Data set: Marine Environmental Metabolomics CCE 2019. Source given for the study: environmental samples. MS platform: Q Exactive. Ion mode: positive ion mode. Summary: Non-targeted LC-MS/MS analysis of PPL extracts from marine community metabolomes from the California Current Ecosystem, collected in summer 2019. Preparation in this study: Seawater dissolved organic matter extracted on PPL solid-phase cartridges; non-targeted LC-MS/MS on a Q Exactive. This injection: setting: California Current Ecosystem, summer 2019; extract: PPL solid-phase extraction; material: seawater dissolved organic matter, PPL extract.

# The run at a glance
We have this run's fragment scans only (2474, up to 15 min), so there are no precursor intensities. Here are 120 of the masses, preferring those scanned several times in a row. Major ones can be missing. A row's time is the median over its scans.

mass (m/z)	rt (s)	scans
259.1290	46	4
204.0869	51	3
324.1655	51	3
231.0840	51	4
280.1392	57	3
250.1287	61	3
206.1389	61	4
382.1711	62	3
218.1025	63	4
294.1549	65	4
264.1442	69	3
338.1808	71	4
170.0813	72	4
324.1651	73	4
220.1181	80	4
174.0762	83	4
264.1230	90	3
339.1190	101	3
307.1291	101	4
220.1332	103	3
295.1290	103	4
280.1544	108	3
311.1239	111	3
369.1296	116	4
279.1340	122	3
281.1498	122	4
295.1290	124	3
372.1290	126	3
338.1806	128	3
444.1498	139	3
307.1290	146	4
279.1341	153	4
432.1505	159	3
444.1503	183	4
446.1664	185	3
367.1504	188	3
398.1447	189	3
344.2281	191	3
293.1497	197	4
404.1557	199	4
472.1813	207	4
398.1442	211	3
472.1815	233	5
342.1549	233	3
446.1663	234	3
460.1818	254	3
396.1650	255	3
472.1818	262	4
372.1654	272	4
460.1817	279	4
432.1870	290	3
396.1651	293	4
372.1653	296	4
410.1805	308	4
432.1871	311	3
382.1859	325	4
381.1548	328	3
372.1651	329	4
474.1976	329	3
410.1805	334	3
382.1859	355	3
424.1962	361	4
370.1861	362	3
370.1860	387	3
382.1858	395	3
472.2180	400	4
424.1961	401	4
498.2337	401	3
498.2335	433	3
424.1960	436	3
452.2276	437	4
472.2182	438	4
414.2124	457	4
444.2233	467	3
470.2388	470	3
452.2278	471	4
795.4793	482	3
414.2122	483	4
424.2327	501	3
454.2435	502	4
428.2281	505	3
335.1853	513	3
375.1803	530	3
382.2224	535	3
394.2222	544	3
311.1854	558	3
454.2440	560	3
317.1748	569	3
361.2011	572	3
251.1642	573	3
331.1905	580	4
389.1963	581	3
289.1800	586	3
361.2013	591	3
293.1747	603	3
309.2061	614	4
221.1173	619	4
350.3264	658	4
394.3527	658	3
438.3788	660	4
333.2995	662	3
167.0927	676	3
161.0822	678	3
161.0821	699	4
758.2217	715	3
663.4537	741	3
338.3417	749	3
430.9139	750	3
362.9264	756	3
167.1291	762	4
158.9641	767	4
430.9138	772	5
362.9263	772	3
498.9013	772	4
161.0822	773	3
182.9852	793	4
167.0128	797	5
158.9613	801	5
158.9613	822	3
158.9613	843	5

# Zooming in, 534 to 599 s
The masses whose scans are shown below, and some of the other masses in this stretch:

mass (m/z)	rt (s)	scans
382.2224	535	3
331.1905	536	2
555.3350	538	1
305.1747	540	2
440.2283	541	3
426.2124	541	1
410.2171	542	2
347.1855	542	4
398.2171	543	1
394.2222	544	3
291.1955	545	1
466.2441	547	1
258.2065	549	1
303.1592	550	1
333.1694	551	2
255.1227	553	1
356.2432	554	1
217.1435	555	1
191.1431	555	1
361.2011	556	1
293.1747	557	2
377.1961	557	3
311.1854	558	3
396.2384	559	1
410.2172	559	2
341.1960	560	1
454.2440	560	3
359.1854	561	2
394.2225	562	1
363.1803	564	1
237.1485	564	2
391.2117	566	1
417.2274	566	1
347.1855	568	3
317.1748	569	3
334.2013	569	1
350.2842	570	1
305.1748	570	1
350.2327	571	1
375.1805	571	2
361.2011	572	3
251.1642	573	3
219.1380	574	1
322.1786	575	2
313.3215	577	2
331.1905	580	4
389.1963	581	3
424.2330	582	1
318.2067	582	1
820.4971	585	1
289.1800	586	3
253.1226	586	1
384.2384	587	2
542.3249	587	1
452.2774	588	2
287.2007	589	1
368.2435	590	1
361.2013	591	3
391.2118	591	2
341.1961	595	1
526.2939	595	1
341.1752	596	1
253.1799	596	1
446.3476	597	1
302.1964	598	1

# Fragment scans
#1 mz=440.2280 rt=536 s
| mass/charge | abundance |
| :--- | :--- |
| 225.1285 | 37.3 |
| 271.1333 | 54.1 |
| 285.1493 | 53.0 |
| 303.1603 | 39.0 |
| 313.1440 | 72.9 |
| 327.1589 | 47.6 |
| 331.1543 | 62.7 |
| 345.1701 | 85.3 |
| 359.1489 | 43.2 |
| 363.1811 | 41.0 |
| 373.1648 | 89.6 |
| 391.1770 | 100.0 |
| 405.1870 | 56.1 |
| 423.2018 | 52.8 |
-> Ion C22H34NO8+, likely [M+NH4]+ of C22H30O8; structure open.
Annotated peaks:
- 423.2018 = C22H31O8+ (loss of NH3)
- 391.1770 = C21H27O7+
- 373.1648 = C21H25O6+
- 363.1811 = C20H27O6+ (loss of C2H7NO2)
- 359.1489 = C20H23O6+
- 345.1701 = C20H25O5+
- 331.1543 = C19H23O5+
- 327.1589 = C20H23O4+
- 313.1440 = C19H21O4+
- 303.1603 = C18H23O4+ (loss of C4H11NO4)
- 225.1285 = C16H17O+

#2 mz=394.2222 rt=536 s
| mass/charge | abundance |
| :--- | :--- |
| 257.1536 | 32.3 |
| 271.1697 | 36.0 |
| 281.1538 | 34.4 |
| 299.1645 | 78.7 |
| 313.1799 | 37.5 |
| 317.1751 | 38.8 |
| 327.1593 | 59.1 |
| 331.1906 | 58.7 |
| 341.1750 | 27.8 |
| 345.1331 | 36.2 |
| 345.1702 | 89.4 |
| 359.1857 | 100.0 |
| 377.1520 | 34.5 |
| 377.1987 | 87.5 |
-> Ion C21H32NO6+, likely [M+NH4]+ of C21H28O6; structure open.
Annotated peaks:
- 377.1987 = C21H29O6+ (loss of NH3)
- 359.1857 = C21H27O5+ (loss of H2O + NH3)
- 345.1702 = C20H25O5+
- 341.1750 = C21H25O4+ (loss of 2 H2O + NH3)
- 331.1906 = C20H27O4+ (loss of CH5NO2)
- 327.1593 = C20H23O4+
- 317.1751 = C19H25O4+ (loss of C2H7NO2)
- 313.1799 = C20H25O3+
- 299.1645 = C19H23O3+
- 281.1538 = C19H21O2+
- 271.1697 = C18H23O2+ (loss of C3H9NO4)
- 257.1536 = C17H21O2+ (loss of C4H11NO4)

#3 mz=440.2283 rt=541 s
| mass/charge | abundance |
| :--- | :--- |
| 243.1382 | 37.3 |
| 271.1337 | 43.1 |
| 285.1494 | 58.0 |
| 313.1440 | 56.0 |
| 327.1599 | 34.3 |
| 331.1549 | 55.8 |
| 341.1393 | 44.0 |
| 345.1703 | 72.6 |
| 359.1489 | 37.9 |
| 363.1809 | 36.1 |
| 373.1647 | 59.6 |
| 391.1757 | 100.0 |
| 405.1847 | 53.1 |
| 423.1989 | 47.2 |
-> Ion C22H34NO8+, likely [M+NH4]+ of C22H30O8; structure open.
Annotated peaks:
- 391.1757 = C21H27O7+
- 373.1647 = C21H25O6+
- 363.1809 = C20H27O6+ (loss of C2H7NO2)
- 359.1489 = C20H23O6+
- 345.1703 = C20H25O5+
- 341.1393 = C20H21O5+
- 331.1549 = C19H23O5+
- 327.1599 = C20H23O4+
- 313.1440 = C19H21O4+
- 243.1382 = C16H19O2+ (loss of C6H15NO6)

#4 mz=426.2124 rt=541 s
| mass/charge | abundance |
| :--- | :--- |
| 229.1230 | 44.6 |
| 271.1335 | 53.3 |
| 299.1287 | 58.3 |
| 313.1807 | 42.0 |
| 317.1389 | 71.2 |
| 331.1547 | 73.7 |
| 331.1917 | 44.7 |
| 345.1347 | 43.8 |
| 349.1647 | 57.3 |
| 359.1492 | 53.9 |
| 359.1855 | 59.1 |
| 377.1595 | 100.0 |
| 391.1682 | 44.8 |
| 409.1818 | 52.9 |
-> Ion C21H32NO8+, likely [M+NH4]+ of C21H28O8; structure open.
Annotated peaks:
- 377.1595 = C20H25O7+
- 359.1492 = C20H23O6+
- 349.1647 = C19H25O6+ (loss of C2H7NO2)
- 345.1347 = C19H21O6+
- 331.1917 = C20H27O4+ (loss of CH5NO4)
- 331.1547 = C19H23O5+
- 317.1389 = C18H21O5+
- 313.1807 = C20H25O3+
- 299.1287 = C18H19O4+
- 229.1230 = C15H17O2+ (loss of C6H15NO6)

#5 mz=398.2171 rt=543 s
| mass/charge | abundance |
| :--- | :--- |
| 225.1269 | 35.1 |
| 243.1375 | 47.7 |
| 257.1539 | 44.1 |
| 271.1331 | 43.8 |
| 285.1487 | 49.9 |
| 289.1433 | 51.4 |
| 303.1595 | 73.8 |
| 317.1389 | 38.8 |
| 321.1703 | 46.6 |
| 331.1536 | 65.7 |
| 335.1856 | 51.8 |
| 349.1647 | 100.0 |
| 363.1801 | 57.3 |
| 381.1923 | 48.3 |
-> Ion C20H32NO7+, likely [M+NH4]+ of C20H28O7; structure open.
Annotated peaks:
- 381.1923 = C20H29O7+ (loss of NH3)
- 363.1801 = C20H27O6+ (loss of H2O + NH3)
- 349.1647 = C19H25O6+
- 335.1856 = C19H27O5+ (loss of CH5NO2)
- 321.1703 = C18H25O5+ (loss of C2H7NO2)
- 317.1389 = C18H21O5+
- 303.1595 = C18H23O4+
- 289.1433 = C17H21O4+
- 285.1487 = C18H21O3+
- 271.1331 = C17H19O3+
- 257.1539 = C17H21O2+

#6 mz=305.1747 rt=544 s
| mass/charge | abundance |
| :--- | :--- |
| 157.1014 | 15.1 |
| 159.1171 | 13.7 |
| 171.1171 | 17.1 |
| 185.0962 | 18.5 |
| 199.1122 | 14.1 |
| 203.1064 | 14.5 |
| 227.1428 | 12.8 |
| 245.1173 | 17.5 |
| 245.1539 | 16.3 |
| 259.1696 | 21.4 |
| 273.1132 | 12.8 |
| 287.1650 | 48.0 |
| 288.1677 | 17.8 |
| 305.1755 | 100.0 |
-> The ion is C18H25O4+.
Annotated peaks:
- 305.1755 = C18H25O4+ precursor
- 287.1650 = C18H23O3+ (loss of H2O)
- 259.1696 = C17H23O2+ (loss of CH2O2)
- 245.1539 = C16H21O2+ (loss of C2H4O2)
- 245.1173 = C15H17O3+ (loss of C3H8O)
- 203.1064 = C13H15O2+ (loss of C5H10O2)
- 199.1122 = C14H15O+ (loss of C4H10O3)
- 185.0962 = C13H13O+ (loss of C5H12O3)
- 171.1171 = C13H15+ (loss of C5H10O4)
- 159.1171 = C12H15+ (loss of C6H10O4)
- 157.1014 = C12H13+ (loss of C6H12O4)

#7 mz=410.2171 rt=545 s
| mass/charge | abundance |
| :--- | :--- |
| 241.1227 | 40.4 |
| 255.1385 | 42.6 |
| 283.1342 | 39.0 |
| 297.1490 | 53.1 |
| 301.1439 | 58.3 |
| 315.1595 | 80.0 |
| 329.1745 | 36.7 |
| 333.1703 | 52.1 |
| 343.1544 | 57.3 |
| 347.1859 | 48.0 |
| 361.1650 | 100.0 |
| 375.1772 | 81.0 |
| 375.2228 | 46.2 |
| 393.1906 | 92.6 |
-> Ion C21H32NO7+, likely [M+NH4]+ of C21H28O7; structure open.
Annotated peaks:
- 393.1906 = C21H29O7+ (loss of NH3)
- 361.1650 = C20H25O6+
- 347.1859 = C20H27O5+ (loss of CH5NO2)
- 343.1544 = C20H23O5+
- 333.1703 = C19H25O5+ (loss of C2H7NO2)
- 315.1595 = C19H23O4+
- 301.1439 = C18H21O4+
- 297.1490 = C19H21O3+
- 283.1342 = C18H19O3+

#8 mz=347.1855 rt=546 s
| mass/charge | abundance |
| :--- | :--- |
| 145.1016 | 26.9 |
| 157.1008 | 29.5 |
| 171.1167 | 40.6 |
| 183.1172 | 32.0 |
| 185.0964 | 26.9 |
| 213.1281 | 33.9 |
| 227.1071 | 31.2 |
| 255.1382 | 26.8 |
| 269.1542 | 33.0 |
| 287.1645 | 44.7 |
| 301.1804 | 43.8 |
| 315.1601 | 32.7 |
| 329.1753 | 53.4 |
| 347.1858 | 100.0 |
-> The ion is C20H27O5+.
Annotated peaks:
- 347.1858 = C20H27O5+ precursor
- 329.1753 = C20H25O4+ (loss of H2O)
- 315.1601 = C19H23O4+ (loss of CH4O)
- 301.1804 = C19H25O3+ (loss of CH2O2)
- 287.1645 = C18H23O3+ (loss of C2H4O2)
- 269.1542 = C18H21O2+ (loss of C2H6O3)
- 255.1382 = C17H19O2+ (loss of C3H8O3)
- 227.1071 = C15H15O2+ (loss of C5H12O3)
- 213.1281 = C15H17O+ (loss of C5H10O4)
- 185.0964 = C13H13O+ (loss of C7H14O4)
- 183.1172 = C14H15+ (loss of C6H12O5)
- 171.1167 = C13H15+ (loss of C7H12O5)
- 157.1008 = C12H13+ (loss of C8H14O5)
- 145.1016 = C11H13+

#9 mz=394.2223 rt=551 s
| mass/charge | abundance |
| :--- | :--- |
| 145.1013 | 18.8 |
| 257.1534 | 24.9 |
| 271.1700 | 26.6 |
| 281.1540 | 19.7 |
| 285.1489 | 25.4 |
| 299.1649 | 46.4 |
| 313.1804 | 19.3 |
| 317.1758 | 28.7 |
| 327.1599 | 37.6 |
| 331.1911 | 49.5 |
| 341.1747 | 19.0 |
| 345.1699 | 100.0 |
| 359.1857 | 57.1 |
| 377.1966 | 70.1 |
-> Ion C21H32NO6+, likely [M+NH4]+ of C21H28O6; structure open.
Annotated peaks:
- 377.1966 = C21H29O6+ (loss of NH3)
- 359.1857 = C21H27O5+ (loss of H2O + NH3)
- 345.1699 = C20H25O5+
- 341.1747 = C21H25O4+ (loss of 2 H2O + NH3)
- 331.1911 = C20H27O4+ (loss of CH5NO2)
- 327.1599 = C20H23O4+
- 317.1758 = C19H25O4+ (loss of C2H7NO2)
- 313.1804 = C20H25O3+
- 299.1649 = C19H23O3+
- 285.1489 = C18H21O3+
- 281.1540 = C19H21O2+
- 271.1700 = C18H23O2+ (loss of C3H9NO4)
- 257.1534 = C17H21O2+ (loss of C4H11NO4)
- 145.1013 = C11H13+

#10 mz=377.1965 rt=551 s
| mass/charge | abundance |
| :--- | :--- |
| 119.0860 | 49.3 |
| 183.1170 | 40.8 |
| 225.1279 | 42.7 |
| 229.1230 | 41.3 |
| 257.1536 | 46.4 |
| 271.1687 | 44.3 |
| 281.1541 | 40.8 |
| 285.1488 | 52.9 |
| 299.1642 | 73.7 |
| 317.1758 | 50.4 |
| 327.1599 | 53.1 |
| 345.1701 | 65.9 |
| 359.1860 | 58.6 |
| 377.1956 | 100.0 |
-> The ion is C21H29O6+. Class: Prenol lipids.
Annotated peaks:
- 377.1956 = C21H29O6+ precursor
- 359.1860 = C21H27O5+ (loss of H2O)
- 345.1701 = C20H25O5+ (loss of CH4O)
- 327.1599 = C20H23O4+
- 317.1758 = C19H25O4+ (loss of C2H4O2)
- 299.1642 = C19H23O3+ (loss of C2H6O3)
- 285.1488 = C18H21O3+ (loss of C3H8O3)
- 281.1541 = C19H21O2+
- 257.1536 = C17H21O2+ (loss of C4H8O4)
- 229.1230 = C15H17O2+ (loss of C6H12O4)
- 225.1279 = C16H17O+ (loss of C5H12O5)
- 183.1170 = C14H15+ (loss of C7H14O6)
- 119.0860 = C9H11+

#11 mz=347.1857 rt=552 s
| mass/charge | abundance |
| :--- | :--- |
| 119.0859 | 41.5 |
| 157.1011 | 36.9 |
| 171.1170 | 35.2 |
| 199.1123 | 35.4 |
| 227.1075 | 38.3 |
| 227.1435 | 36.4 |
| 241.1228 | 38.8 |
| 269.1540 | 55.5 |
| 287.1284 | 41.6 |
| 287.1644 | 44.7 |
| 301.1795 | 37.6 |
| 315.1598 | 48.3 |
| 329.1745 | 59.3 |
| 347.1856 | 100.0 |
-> The ion is C20H27O5+.
Annotated peaks:
- 347.1856 = C20H27O5+ precursor
- 329.1745 = C20H25O4+ (loss of H2O)
- 315.1598 = C19H23O4+ (loss of CH4O)
- 287.1644 = C18H23O3+ (loss of C2H4O2)
- 287.1284 = C17H19O4+ (loss of C3H8O)
- 269.1540 = C18H21O2+ (loss of C2H6O3)
- 241.1228 = C16H17O2+ (loss of C4H10O3)
- 227.1435 = C16H19O+ (loss of C4H8O4)
- 227.1075 = C15H15O2+ (loss of C5H12O3)
- 199.1123 = C14H15O+ (loss of C6H12O4)
- 171.1170 = C13H15+ (loss of C7H12O5)
- 157.1011 = C12H13+ (loss of C8H14O5)
- 119.0859 = C9H11+

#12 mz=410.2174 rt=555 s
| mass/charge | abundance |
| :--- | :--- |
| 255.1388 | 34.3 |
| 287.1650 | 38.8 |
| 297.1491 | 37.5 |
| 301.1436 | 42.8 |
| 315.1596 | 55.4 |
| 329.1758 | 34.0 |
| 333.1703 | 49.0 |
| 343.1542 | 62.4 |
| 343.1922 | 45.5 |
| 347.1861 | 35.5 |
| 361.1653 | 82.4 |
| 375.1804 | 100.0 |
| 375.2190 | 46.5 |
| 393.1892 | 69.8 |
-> Ion C21H32NO7+, likely [M+NH4]+ of C21H28O7; structure open.
Annotated peaks:
- 375.1804 = C21H27O6+ (loss of H2O + NH3)
- 361.1653 = C20H25O6+
- 347.1861 = C20H27O5+ (loss of CH5NO2)
- 343.1542 = C20H23O5+
- 333.1703 = C19H25O5+ (loss of C2H7NO2)
- 329.1758 = C20H25O4+
- 315.1596 = C19H23O4+
- 301.1436 = C18H21O4+
- 297.1491 = C19H21O3+
- 287.1650 = C18H23O3+ (loss of C3H9NO4)

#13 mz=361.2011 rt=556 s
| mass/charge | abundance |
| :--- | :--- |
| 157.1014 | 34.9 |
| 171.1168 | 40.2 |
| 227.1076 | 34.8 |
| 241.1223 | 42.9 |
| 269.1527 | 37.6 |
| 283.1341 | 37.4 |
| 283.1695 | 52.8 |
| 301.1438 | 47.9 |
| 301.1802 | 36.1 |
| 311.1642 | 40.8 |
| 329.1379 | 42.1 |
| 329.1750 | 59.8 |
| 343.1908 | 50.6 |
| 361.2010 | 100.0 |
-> The ion is C21H29O5+.
Annotated peaks:
- 361.2010 = C21H29O5+ precursor
- 343.1908 = C21H27O4+ (loss of H2O)
- 329.1750 = C20H25O4+ (loss of CH4O)
- 311.1642 = C20H23O3+
- 301.1802 = C19H25O3+ (loss of C2H4O2)
- 301.1438 = C18H21O4+ (loss of C3H8O)
- 283.1695 = C19H23O2+ (loss of C2H6O3)
- 283.1341 = C18H19O3+
- 241.1223 = C16H17O2+ (loss of C5H12O3)
- 227.1076 = C15H15O2+ (loss of C6H14O3)
- 171.1168 = C13H15+ (loss of C8H14O5)
- 157.1014 = C12H13+

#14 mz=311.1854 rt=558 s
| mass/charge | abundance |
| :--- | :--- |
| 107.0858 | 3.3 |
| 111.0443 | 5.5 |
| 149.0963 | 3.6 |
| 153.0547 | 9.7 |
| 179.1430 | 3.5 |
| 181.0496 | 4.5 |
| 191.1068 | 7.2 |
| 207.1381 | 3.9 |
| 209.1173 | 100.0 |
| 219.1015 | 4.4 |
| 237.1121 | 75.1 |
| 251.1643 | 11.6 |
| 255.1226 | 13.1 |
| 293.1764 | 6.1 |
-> Tentative composition C17H27O5+.
Annotated peaks:
- 293.1764 = C17H25O4+ (loss of H2O)
- 255.1226 = C13H19O5+ (loss of C4H8)
- 251.1643 = C15H23O3+ (loss of C2H4O2)
- 237.1121 = C13H17O4+ (loss of C4H10O)
- 209.1173 = C12H17O3+ (loss of C5H10O2)
- 191.1068 = C12H15O2+ (loss of C5H12O3)
- 181.0496 = C9H9O4+ (loss of C8H18O)
- 153.0547 = C8H9O3+ (loss of C9H18O2)
- 111.0443 = C6H7O2+

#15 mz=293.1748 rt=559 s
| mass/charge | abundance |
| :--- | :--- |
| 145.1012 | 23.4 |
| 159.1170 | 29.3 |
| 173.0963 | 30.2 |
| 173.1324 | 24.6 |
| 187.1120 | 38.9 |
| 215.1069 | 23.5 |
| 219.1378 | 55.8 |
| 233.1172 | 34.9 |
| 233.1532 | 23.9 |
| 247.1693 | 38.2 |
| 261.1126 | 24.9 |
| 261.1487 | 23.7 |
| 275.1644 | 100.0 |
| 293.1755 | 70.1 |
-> The ion is C17H25O4+.
Annotated peaks:
- 293.1755 = C17H25O4+ precursor
- 275.1644 = C17H23O3+ (loss of H2O)
- 261.1487 = C16H21O3+ (loss of CH4O)
- 247.1693 = C16H23O2+ (loss of CH2O2)
- 233.1172 = C14H17O3+ (loss of C3H8O)
- 215.1069 = C14H15O2+
- 187.1120 = C13H15O+ (loss of C4H10O3)
- 173.1324 = C13H17+ (loss of C4H8O4)
- 173.0963 = C12H13O+ (loss of C5H12O3)
- 159.1170 = C12H15+ (loss of C5H10O4)
- 145.1012 = C11H13+ (loss of C6H12O4)

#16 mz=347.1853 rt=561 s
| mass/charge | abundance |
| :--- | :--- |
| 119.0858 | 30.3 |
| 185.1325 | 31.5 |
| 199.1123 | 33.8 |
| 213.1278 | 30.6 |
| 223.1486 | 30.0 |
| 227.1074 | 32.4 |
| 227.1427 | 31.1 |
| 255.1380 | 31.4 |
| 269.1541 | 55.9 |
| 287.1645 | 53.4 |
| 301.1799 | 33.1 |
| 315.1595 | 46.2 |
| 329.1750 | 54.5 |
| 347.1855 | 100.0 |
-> The ion is C20H27O5+.
Annotated peaks:
- 347.1855 = C20H27O5+ precursor
- 329.1750 = C20H25O4+ (loss of H2O)
- 315.1595 = C19H23O4+ (loss of CH4O)
- 301.1799 = C19H25O3+ (loss of CH2O2)
- 287.1645 = C18H23O3+ (loss of C2H4O2)
- 269.1541 = C18H21O2+ (loss of C2H6O3)
- 255.1380 = C17H19O2+ (loss of C3H8O3)
- 227.1074 = C15H15O2+ (loss of C5H12O3)
- 223.1486 = C17H19+ (loss of C3H8O5)
- 213.1278 = C15H17O+ (loss of C5H10O4)
- 199.1123 = C14H15O+ (loss of C6H12O4)
- 185.1325 = C14H17+ (loss of C6H10O5)
- 119.0858 = C9H11+

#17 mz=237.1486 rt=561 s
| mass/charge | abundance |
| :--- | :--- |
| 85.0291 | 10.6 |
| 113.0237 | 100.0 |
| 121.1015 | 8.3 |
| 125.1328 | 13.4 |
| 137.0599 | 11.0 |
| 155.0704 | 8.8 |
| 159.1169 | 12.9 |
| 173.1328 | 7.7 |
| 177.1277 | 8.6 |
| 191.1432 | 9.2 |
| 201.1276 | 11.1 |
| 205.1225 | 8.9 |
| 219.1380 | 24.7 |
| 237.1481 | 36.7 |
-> The ion is C14H21O3+.
Annotated peaks:
- 237.1481 = C14H21O3+ precursor
- 219.1380 = C14H19O2+ (loss of H2O)
- 205.1225 = C13H17O2+ (loss of CH4O)
- 201.1276 = C14H17O+ (loss of 2 H2O)
- 191.1432 = C13H19O+ (loss of CH2O2)
- 177.1277 = C12H17O+ (loss of C2H4O2)
- 173.1328 = C13H17+ (loss of CH2O2 + H2O)
- 159.1169 = C12H15+ (loss of C2H6O3)
- 155.0704 = C8H11O3+ (loss of C6H10)
- 137.0599 = C8H9O2+ (loss of C6H12O)
- 125.1328 = C9H17+ (loss of C5H4O3)
- 121.1015 = C9H13+ (loss of C5H8O3)
- 113.0237 = C5H5O3+ (loss of C9H16)
- 85.0291 = C4H5O2+ (loss of C10H16O)

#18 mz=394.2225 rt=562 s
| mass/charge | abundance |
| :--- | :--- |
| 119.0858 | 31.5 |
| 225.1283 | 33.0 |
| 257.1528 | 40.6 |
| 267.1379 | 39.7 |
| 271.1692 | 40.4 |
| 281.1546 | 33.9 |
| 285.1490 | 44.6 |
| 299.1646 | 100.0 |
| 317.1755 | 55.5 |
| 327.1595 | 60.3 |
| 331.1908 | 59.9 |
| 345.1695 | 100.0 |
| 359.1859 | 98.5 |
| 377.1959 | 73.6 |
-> Ion C21H32NO6+, likely [M+NH4]+ of C21H28O6; structure open.
Annotated peaks:
- 377.1959 = C21H29O6+ (loss of NH3)
- 359.1859 = C21H27O5+ (loss of H2O + NH3)
- 345.1695 = C20H25O5+
- 331.1908 = C20H27O4+ (loss of CH5NO2)
- 327.1595 = C20H23O4+
- 317.1755 = C19H25O4+ (loss of C2H7NO2)
- 299.1646 = C19H23O3+
- 285.1490 = C18H21O3+
- 281.1546 = C19H21O2+
- 271.1692 = C18H23O2+ (loss of C3H9NO4)
- 267.1379 = C18H19O2+
- 119.0858 = C9H11+

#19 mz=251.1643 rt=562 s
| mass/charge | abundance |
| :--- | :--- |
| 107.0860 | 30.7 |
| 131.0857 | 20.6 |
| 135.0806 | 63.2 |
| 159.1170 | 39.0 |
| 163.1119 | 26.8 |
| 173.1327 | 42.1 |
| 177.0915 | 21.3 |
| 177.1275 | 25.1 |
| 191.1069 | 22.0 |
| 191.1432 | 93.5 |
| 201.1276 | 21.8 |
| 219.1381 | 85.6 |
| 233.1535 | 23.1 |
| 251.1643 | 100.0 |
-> Ion C15H23O3+, likely [M+H]+ of C15H22O3; structure open.
Annotated peaks:
- 251.1643 = C15H23O3+ precursor
- 233.1535 = C15H21O2+ (loss of H2O)
- 219.1381 = C14H19O2+ (loss of CH4O)
- 201.1276 = C14H17O+
- 191.1432 = C13H19O+ (loss of C2H4O2)
- 191.1069 = C12H15O2+ (loss of C3H8O)
- 177.1275 = C12H17O+ (loss of C3H6O2)
- 177.0915 = C11H13O2+ (loss of C4H10O)
- 173.1327 = C13H17+ (loss of C2H6O3)
- 163.1119 = C11H15O+ (loss of C4H8O2)
- 159.1170 = C12H15+ (loss of C3H8O3)
- 135.0806 = C9H11O+ (loss of C6H12O2)
- 131.0857 = C10H11+ (loss of C5H12O3)
- 107.0860 = C8H11+ (loss of C7H12O3)

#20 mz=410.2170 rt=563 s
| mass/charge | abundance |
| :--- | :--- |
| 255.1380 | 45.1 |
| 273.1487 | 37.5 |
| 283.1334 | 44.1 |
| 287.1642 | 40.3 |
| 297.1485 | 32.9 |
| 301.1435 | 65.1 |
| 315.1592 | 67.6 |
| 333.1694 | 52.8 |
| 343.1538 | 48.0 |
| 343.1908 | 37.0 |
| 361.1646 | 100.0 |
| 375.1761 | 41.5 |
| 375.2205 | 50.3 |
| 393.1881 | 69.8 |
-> Ion C21H32NO7+, likely [M+NH4]+ of C21H28O7; structure open.
Annotated peaks:
- 361.1646 = C20H25O6+
- 343.1538 = C20H23O5+
- 333.1694 = C19H25O5+ (loss of C2H7NO2)
- 315.1592 = C19H23O4+
- 301.1435 = C18H21O4+
- 297.1485 = C19H21O3+
- 287.1642 = C18H23O3+ (loss of C3H9NO4)
- 283.1334 = C18H19O3+
- 273.1487 = C17H21O3+ (loss of C4H11NO4)

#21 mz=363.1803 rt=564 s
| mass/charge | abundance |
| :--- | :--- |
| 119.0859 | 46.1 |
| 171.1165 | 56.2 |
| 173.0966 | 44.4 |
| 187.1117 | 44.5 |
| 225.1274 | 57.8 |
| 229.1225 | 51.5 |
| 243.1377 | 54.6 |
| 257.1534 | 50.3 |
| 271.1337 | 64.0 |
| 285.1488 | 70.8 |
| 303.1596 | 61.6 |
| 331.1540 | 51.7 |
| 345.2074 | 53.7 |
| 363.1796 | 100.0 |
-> Ion C20H27O6+, likely [M+H]+ of C20H26O6; structure open.
Annotated peaks:
- 363.1796 = C20H27O6+ precursor
- 331.1540 = C19H23O5+ (loss of CH4O)
- 303.1596 = C18H23O4+ (loss of C2H4O2)
- 285.1488 = C18H21O3+ (loss of C2H6O3)
- 271.1337 = C17H19O3+ (loss of C3H8O3)
- 257.1534 = C17H21O2+ (loss of C3H6O4)
- 229.1225 = C15H17O2+ (loss of C5H10O4)
- 225.1274 = C16H17O+ (loss of C4H10O5)
- 187.1117 = C13H15O+ (loss of C7H12O5)
- 173.0966 = C12H13O+ (loss of C8H14O5)
- 171.1165 = C13H15+ (loss of C7H12O6)
- 119.0859 = C9H11+

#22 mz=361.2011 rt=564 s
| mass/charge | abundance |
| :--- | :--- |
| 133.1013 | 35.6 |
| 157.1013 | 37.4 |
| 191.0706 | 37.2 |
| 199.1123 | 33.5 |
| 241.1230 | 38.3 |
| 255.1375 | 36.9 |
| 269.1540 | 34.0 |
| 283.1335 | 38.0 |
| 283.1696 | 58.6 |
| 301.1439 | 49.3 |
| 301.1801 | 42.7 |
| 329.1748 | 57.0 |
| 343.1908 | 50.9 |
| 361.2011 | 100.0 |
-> The ion is C21H29O5+.
Annotated peaks:
- 361.2011 = C21H29O5+ precursor
- 343.1908 = C21H27O4+ (loss of H2O)
- 329.1748 = C20H25O4+ (loss of CH4O)
- 301.1801 = C19H25O3+ (loss of C2H4O2)
- 301.1439 = C18H21O4+ (loss of C3H8O)
- 283.1696 = C19H23O2+ (loss of C2H6O3)
- 283.1335 = C18H19O3+
- 269.1540 = C18H21O2+ (loss of C3H8O3)
- 241.1230 = C16H17O2+ (loss of C5H12O3)
- 199.1123 = C14H15O+ (loss of C7H14O4)
- 191.0706 = C11H11O3+ (loss of C10H18O2)
- 157.1013 = C12H13+
- 133.1013 = C10H13+

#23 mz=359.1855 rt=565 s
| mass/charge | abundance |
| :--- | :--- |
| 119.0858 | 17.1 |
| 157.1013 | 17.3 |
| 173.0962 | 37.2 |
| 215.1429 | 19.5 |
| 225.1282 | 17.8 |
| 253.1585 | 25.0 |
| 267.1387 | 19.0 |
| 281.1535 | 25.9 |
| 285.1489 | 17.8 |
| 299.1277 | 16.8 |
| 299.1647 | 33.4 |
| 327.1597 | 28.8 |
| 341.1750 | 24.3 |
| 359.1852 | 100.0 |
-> Comes out with scan 18, and the two masses fit one molecule, C21H28O6, as [M+NH4]+ there and [M+H-H2O]+ here. That would make the ion C21H27O5+.
Annotated peaks:
- 359.1852 = C21H27O5+ precursor
- 341.1750 = C21H25O4+ (loss of H2O)
- 327.1597 = C20H23O4+ (loss of CH4O)
- 299.1647 = C19H23O3+ (loss of C2H4O2)
- 299.1277 = C18H19O4+ (loss of C3H8O)
- 285.1489 = C18H21O3+ (loss of C3H6O2)
- 281.1535 = C19H21O2+ (loss of C2H6O3)
- 267.1387 = C18H19O2+ (loss of C3H8O3)
- 225.1282 = C16H17O+ (loss of C5H10O4)
- 215.1429 = C15H19O+ (loss of C6H8O4)
- 173.0962 = C12H13O+ (loss of C9H14O4)
- 157.1013 = C12H13+
- 119.0858 = C9H11+

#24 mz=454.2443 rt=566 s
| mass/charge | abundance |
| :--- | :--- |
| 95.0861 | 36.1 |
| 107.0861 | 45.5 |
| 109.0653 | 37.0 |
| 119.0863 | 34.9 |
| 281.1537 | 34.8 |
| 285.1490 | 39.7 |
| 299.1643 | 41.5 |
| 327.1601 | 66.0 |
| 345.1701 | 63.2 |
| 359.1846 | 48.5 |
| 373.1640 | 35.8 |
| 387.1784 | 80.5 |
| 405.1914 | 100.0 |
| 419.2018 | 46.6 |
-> Ion C23H36NO8+, likely [M+NH4]+ of C23H32O8; structure open.
Annotated peaks:
- 405.1914 = C22H29O7+
- 345.1701 = C20H25O5+
- 327.1601 = C20H23O4+
- 119.0863 = C9H11+
- 109.0653 = C7H9O+
- 107.0861 = C8H11+
- 95.0861 = C7H11+

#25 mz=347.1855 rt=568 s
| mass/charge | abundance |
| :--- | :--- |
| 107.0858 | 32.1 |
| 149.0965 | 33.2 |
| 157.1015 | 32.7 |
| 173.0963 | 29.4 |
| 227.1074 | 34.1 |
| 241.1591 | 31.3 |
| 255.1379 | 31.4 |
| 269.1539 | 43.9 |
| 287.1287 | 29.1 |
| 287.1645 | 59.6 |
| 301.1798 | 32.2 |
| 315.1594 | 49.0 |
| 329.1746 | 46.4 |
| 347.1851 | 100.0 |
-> The ion is C20H27O5+.
Annotated peaks:
- 347.1851 = C20H27O5+ precursor
- 329.1746 = C20H25O4+ (loss of H2O)
- 315.1594 = C19H23O4+ (loss of CH4O)
- 301.1798 = C19H25O3+ (loss of CH2O2)
- 287.1645 = C18H23O3+ (loss of C2H4O2)
- 287.1287 = C17H19O4+ (loss of C3H8O)
- 269.1539 = C18H21O2+ (loss of C2H6O3)
- 255.1379 = C17H19O2+ (loss of C3H8O3)
- 241.1591 = C17H21O+ (loss of C3H6O4)
- 227.1074 = C15H15O2+ (loss of C5H12O3)
- 173.0963 = C12H13O+ (loss of C8H14O4)
- 157.1015 = C12H13+ (loss of C8H14O5)
- 149.0965 = C10H13O+ (loss of C10H14O4)
- 107.0858 = C8H11+

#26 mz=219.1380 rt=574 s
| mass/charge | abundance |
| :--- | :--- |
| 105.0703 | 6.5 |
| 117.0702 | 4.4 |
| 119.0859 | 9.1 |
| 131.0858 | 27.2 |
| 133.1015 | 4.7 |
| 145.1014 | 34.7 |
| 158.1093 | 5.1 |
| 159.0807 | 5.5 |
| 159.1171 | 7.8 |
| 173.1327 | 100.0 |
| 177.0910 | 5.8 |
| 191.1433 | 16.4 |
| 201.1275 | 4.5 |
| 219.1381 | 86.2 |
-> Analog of Dehydrocostus lactone (C=C1C(=O)OC2C1CCC(=C)C1CCC(=C)C12); mass difference -12.0000, -C. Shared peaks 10, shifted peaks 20. Likely C14H18O2, observed as [M+H]+. The formula is firmer than the structure.
Annotated peaks:
- 219.1381 = C14H19O2+ precursor
- 201.1275 = C14H17O+ (loss of H2O)
- 191.1433 = C13H19O+ (loss of CO)
- 177.0910 = C11H13O2+ (loss of C3H6)
- 173.1327 = C13H17+ (loss of CH2O2)
- 159.1171 = C12H15+ (loss of C2H4O2)
- 159.0807 = C11H11O+ (loss of C3H8O)
- 145.1014 = C11H13+ (loss of C3H6O2)
- 133.1015 = C10H13+ (loss of C4H6O2)
- 131.0858 = C10H11+ (loss of C4H8O2)
- 119.0859 = C9H11+ (loss of C5H8O2)
- 117.0702 = C9H9+ (loss of C5H10O2)
- 105.0703 = C8H9+ (loss of C6H10O2)

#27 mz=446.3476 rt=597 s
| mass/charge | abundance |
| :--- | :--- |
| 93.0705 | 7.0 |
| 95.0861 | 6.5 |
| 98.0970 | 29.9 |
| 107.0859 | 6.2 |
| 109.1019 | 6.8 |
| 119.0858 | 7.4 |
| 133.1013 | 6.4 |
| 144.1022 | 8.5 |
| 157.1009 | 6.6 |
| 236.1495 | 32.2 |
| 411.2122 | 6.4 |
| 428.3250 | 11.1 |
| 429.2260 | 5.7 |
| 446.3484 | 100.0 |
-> LDGTS 14:0, C24H47NO6, [M+H]+; lyso-DGTS or lyso-DGTA betaine lipid by its class-specific fragments.
Annotated peaks:
- 446.3484 = C24H48NO6+ precursor
- 236.1495 = C10H22NO5+
- 157.1009 = C12H13+
- 144.1022 = C7H14NO2+
- 133.1013 = C10H13+
- 119.0858 = C9H11+
- 109.1019 = C8H13+
- 107.0859 = C8H11+
- 98.0970 = C6H12N+
- 95.0861 = C7H11+
- 93.0705 = C7H9+

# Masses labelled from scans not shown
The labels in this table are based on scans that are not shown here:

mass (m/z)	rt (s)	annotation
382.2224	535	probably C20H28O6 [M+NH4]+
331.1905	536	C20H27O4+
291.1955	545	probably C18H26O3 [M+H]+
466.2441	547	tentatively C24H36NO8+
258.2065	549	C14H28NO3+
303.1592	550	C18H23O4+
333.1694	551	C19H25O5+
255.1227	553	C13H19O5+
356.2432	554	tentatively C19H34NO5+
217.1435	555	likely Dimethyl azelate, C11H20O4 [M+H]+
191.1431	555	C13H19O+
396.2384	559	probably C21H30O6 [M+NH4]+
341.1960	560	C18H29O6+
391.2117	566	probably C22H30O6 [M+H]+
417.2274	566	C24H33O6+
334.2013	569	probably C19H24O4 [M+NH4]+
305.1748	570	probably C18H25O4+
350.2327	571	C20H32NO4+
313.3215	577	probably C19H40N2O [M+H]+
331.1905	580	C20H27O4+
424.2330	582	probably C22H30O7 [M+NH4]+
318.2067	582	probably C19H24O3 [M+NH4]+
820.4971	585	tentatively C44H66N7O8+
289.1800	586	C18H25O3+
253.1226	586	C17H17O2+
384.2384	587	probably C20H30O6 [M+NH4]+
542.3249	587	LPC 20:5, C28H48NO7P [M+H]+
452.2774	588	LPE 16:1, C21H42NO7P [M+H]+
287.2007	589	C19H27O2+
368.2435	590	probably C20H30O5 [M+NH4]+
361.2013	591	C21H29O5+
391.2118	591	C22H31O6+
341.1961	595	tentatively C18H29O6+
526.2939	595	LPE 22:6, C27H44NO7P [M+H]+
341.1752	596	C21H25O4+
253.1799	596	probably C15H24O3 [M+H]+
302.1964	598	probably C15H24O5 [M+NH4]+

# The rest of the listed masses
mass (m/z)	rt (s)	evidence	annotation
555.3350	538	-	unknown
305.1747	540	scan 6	C18H25O4+
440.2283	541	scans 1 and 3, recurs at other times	probably C22H30O8 [M+NH4]+ (perhaps background, or a peak's tail)
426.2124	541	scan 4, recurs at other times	probably C21H28O8 [M+NH4]+ (perhaps background, or a peak's tail)
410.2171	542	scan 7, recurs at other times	probably C21H28O7 [M+NH4]+ (perhaps background, or a peak's tail)
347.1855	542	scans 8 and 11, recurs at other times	C20H27O5+ (perhaps background, or a peak's tail)
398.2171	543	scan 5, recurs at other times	probably C20H28O7 [M+NH4]+ (perhaps background, or a peak's tail)
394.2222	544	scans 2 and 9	probably C21H28O6 [M+NH4]+
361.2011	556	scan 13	C21H29O5+
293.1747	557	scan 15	C17H25O4+
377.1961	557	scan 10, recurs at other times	C21H29O6+ (perhaps background, or a peak's tail)
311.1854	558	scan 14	tentatively C17H27O5+
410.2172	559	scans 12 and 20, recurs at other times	probably C21H28O7 [M+NH4]+ (perhaps background, or a peak's tail)
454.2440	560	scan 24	probably C23H32O8 [M+NH4]+
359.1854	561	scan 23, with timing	probably [M+H-H2O]+ of the molecule that gives 394.2225 (C21H28O6)
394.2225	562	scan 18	probably C21H28O6 [M+NH4]+
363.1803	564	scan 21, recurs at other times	probably C20H26O6 [M+H]+ (perhaps background, or a peak's tail)
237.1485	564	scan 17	C14H21O3+
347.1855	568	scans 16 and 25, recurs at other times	C20H27O5+ (perhaps background, or a peak's tail)
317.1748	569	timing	probably [M+H]+ of the molecule that gives 334.2013 (C19H24O4)
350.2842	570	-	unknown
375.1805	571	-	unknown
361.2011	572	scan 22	C21H29O5+
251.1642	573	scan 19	probably C15H22O3 [M+H]+
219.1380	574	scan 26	probably C14H18O2 [M+H]+
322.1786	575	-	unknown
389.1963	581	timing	probably [M+H-H2O]+ of the molecule that gives 424.2330 (C22H30O7)
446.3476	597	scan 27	LDGTS 14:0, C24H47NO6 [M+H]+

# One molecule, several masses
- At 562 s, 2 masses probably come from one molecule, C21H28O6: 394.2225 [M+NH4]+ and 359.1854 [M+H-H2O]+.
- At 569 s, 2 masses probably come from one molecule, C19H24O4: 334.2013 [M+NH4]+ and 317.1748 [M+H]+.
- At 582 s, 2 masses probably come from one molecule, C22H30O7: 424.2330 [M+NH4]+ and 389.1963 [M+H-H2O]+.